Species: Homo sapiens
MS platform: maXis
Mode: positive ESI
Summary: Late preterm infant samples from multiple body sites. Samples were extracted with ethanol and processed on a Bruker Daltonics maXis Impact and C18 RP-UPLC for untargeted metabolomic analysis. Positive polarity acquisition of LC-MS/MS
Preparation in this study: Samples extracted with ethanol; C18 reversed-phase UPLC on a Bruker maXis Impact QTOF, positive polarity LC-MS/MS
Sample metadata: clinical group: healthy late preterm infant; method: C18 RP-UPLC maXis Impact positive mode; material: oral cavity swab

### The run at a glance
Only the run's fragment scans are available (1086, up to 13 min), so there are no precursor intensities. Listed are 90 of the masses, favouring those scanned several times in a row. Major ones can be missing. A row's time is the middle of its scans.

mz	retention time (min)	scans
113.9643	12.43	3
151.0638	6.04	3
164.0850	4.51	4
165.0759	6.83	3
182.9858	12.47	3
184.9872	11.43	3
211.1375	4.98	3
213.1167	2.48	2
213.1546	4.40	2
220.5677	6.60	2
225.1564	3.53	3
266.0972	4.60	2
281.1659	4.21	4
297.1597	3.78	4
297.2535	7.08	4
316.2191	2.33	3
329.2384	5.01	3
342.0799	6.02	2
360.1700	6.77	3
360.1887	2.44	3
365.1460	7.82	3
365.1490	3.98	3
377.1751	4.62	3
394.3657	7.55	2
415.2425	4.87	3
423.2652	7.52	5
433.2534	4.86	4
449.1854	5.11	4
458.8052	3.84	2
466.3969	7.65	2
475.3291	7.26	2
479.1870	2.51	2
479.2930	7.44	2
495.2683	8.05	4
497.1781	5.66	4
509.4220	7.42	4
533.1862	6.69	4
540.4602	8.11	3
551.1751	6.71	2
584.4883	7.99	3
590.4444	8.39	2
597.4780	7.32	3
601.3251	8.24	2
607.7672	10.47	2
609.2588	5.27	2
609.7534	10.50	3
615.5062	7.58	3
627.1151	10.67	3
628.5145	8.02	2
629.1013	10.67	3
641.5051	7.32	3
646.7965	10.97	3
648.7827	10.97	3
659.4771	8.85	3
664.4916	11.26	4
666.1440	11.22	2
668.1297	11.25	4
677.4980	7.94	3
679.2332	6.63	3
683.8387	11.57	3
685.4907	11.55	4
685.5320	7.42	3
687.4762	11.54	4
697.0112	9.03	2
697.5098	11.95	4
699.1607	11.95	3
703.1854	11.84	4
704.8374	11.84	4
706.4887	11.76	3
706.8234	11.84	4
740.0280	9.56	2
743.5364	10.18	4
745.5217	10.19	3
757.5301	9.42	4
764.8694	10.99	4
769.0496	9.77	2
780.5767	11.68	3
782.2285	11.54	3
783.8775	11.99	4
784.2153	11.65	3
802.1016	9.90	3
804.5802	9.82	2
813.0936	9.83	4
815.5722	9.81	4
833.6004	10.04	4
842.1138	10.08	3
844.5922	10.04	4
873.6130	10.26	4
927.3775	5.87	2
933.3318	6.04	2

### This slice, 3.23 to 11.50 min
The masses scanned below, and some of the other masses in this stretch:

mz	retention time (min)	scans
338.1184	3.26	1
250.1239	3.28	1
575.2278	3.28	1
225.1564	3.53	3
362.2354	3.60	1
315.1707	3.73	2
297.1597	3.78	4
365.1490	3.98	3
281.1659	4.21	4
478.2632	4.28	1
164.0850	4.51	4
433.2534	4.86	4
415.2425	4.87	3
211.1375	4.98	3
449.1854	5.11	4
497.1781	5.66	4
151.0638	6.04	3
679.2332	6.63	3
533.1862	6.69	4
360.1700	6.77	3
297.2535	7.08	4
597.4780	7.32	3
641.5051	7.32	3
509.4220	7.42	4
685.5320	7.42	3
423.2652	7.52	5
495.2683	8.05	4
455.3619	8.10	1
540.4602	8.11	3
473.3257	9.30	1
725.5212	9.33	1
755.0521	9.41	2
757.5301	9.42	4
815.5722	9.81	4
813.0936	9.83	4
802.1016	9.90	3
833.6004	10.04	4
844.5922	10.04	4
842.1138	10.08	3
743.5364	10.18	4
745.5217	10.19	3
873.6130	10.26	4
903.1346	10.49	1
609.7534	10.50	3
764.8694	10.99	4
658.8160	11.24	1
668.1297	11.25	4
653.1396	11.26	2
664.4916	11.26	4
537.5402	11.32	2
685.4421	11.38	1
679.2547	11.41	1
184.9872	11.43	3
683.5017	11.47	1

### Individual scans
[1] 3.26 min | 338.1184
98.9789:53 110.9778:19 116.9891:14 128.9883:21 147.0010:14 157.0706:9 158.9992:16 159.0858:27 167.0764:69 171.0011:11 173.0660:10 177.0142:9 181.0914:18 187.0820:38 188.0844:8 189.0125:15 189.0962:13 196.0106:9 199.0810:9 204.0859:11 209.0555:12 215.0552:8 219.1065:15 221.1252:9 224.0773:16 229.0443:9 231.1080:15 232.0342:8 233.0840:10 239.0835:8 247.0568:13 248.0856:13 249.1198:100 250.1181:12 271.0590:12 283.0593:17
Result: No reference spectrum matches. Ranked ion formulas (unconfirmed): C15H20N3O4S+ 0.17. Mass differences fit C3H9NO2 to 247.0568.

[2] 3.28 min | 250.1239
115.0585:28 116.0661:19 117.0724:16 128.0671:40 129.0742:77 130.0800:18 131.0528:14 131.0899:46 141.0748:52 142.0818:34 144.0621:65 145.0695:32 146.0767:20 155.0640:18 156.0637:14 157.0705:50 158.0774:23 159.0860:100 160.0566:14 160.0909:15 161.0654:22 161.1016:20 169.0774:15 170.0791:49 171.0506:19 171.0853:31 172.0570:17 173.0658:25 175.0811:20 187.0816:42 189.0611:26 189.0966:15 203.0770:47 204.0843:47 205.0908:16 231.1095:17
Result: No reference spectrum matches. Ranked ion formulas (unconfirmed): C14H20NOS+ 0.28.

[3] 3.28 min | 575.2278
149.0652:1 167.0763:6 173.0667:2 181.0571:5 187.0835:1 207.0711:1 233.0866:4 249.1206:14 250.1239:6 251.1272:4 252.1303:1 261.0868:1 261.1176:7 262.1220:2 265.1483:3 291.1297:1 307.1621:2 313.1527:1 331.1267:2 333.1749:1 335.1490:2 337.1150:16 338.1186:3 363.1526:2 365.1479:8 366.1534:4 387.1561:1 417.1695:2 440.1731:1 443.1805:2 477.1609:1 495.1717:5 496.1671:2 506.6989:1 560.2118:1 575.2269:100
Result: Ion formula probably C31H36NaO9+. This scan alone may not settle the call.

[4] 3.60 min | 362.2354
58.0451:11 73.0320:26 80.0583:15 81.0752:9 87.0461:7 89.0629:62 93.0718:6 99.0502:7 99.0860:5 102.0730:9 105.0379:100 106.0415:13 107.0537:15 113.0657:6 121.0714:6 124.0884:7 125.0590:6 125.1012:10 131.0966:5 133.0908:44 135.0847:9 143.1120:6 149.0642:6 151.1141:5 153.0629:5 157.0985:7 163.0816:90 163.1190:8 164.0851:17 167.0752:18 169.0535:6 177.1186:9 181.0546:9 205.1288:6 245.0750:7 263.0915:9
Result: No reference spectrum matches. No confident formula. By mass alone: 93.0718 C7H9+, 87.0461 C4H7O2+.

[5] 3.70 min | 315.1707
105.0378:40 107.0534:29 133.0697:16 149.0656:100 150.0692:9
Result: Ion formula probably C18H23N2O3+. Another ion of the same compound would help confirm this. Some main peaks are unassigned, so the spectrum may be mixed.

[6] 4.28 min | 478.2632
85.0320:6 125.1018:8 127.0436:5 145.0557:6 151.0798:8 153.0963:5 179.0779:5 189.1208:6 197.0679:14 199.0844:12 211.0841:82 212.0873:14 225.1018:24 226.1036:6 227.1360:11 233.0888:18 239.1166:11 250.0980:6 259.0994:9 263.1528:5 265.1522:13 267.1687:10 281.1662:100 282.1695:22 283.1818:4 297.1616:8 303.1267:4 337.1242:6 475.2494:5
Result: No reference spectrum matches. Ranked ion formulas (unconfirmed): C26H40NO5S+ 0.20.

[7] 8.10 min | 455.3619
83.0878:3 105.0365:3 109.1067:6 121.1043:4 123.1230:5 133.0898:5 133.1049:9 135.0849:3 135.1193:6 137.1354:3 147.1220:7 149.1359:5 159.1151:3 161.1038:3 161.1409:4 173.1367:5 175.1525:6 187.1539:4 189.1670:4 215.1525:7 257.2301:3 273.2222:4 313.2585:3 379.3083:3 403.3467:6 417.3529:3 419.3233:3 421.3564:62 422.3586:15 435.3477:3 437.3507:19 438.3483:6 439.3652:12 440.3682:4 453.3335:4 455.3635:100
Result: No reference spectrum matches. No confident formula. Mass differences fit H2O to 437.3507. By mass alone: 161.1409 C6H17N4O+.

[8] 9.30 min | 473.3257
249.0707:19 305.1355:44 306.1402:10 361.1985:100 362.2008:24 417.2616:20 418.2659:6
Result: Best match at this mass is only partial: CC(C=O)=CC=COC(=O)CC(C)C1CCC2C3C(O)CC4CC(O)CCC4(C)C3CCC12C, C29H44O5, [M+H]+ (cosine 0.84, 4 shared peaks). No confident formula. Mass differences fit C4H8 to 417.2616.

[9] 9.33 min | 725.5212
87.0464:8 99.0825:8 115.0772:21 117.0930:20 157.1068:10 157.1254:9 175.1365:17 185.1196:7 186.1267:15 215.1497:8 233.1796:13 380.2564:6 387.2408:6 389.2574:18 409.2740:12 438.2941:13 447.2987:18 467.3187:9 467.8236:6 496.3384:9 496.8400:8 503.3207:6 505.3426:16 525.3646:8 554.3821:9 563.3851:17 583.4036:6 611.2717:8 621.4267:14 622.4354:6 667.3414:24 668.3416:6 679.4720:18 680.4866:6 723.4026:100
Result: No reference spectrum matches. No confident formula. By mass alone: 117.0930 C6H13O2+, 115.0772 C6H11O2+, 99.0825 C6H11O+.

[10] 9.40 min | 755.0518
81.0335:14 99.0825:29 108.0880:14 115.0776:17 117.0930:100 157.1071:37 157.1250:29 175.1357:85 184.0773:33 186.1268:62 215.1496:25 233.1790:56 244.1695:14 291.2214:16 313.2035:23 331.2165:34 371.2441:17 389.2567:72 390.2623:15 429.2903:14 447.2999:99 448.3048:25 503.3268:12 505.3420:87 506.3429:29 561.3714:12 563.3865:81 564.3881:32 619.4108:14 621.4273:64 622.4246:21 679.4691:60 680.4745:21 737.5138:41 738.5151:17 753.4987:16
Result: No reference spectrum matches. No confident formula. By mass alone: 117.0930 C6H13O2+, 99.0825 C6H11O+.

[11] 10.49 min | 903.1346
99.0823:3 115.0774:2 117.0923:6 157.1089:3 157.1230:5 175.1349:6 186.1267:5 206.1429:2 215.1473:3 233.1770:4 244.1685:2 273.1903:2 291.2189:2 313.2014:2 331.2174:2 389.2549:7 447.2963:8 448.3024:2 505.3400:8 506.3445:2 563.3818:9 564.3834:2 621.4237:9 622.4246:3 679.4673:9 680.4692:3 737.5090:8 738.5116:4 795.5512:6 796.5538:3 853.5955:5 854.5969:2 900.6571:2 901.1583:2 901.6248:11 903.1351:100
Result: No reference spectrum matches. No confident formula. By mass alone: 115.0774 C6H11O2+, 99.0823 C6H11O+.

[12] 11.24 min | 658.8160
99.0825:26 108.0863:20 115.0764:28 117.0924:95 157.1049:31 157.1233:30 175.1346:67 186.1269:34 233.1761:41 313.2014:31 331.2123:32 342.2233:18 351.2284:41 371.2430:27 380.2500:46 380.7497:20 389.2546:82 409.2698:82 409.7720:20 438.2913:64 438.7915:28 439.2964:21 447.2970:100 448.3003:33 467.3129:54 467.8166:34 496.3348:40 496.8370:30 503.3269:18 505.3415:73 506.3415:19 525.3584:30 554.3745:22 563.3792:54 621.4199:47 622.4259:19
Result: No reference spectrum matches. No confident formula. By mass alone: 99.0825 C6H11O+.

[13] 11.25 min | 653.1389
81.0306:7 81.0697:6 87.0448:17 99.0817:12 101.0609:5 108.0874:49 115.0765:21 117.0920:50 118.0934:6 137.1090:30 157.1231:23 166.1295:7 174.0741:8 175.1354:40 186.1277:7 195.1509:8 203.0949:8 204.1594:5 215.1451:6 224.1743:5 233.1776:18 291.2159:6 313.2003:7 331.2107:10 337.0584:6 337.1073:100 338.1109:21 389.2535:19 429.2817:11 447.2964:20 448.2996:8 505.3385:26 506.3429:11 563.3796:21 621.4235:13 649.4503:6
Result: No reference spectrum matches. No confident formula. By mass alone: 137.1090 C8H13N2+, 87.0448 C4H7O2+.

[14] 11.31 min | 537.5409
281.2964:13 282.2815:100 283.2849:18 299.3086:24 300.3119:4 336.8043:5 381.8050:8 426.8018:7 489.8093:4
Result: Tentatively N-[2-(hexadecanoylamino)ethyl]hexadecanamide, CCCCCCCCCCCCCCCC(=O)NCCNC(=O)CCCCCCCCCCCCCCC or a related isomer (C34H68N2O2, [M+H]+). Class: Fatty Acyls.
Peak assignments: 281.2964 C18H37N2+; 282.2815 C18H36NO+; 299.3086 C18H39N2O+

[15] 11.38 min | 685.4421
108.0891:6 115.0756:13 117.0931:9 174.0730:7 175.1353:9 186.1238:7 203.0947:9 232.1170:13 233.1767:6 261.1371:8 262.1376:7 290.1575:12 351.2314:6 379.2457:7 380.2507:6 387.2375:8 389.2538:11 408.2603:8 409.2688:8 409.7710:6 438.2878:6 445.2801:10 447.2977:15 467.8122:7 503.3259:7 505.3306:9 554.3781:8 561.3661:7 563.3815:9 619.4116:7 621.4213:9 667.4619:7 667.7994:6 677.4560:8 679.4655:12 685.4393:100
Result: Ion formula probably C42H63NaO4P+. Another ion of the same compound would help confirm this.

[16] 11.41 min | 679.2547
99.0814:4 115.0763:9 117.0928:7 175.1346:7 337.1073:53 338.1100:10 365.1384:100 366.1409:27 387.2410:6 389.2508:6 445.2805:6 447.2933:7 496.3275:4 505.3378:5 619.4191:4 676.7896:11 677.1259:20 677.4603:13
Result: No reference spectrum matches. Ranked ion formulas (unconfirmed): C33H43O15+ 0.09. By mass alone: 117.0928 C6H13O2+.

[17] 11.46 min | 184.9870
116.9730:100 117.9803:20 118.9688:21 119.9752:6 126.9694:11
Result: Reads as inorganic or metal-containing ion.

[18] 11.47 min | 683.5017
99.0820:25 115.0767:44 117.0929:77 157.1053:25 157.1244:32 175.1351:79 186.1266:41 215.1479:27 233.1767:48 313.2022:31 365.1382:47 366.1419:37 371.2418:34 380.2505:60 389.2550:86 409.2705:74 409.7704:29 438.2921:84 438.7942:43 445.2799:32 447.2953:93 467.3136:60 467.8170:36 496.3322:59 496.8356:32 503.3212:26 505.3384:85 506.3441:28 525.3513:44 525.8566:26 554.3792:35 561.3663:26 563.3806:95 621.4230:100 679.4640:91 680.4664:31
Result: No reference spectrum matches. No confident formula. By mass alone: 157.1244 C9H17O2+, 117.0929 C6H13O2+.

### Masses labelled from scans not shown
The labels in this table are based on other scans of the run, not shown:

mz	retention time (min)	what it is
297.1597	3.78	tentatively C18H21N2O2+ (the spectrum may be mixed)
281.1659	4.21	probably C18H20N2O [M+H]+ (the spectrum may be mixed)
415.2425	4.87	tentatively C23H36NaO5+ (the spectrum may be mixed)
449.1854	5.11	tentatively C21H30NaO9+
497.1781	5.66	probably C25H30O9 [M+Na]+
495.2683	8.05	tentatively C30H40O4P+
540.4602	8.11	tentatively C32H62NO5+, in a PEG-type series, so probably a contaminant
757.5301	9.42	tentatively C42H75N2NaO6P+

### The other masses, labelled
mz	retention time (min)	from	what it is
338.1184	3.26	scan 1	no label
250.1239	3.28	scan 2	no label
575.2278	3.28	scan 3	tentatively C31H36NaO9+
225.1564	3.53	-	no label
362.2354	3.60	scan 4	no label
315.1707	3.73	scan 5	tentatively C18H23N2O3+ (the spectrum may be mixed)
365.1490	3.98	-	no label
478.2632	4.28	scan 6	no label
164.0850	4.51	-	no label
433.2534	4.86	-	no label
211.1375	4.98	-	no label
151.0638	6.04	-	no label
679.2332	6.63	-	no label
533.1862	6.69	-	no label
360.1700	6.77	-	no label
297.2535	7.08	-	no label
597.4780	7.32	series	likely a PEG-type polymer or detergent, in a series 44.026 Da apart in neutral mass
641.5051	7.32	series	likely a PEG-type polymer or detergent, in a series 44.026 Da apart in neutral mass
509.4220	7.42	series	likely a PEG-type polymer or detergent, in a series 44.026 Da apart in neutral mass
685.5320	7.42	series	likely a PEG-type polymer or detergent, in a series 44.026 Da apart in neutral mass
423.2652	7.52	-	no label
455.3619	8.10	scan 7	no label
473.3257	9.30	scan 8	no label
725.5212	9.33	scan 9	no label
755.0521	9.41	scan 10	no label
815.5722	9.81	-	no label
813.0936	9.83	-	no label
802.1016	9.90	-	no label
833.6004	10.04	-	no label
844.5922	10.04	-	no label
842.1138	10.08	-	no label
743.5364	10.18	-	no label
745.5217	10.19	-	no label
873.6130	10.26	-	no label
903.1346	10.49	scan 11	no label
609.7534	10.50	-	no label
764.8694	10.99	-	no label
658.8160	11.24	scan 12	no label
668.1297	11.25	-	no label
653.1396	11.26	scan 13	no label
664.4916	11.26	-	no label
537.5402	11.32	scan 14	tentatively N-[2-(hexadecanoylamino)ethyl]hexadecanamide or an isomer, C34H68N2O2 [M+H]+, usually a lab contaminant
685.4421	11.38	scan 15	tentatively C42H63NaO4P+
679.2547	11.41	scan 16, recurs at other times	no label (perhaps background, or a peak's tail)
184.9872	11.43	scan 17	probably an inorganic or metal-containing ion
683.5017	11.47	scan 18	no label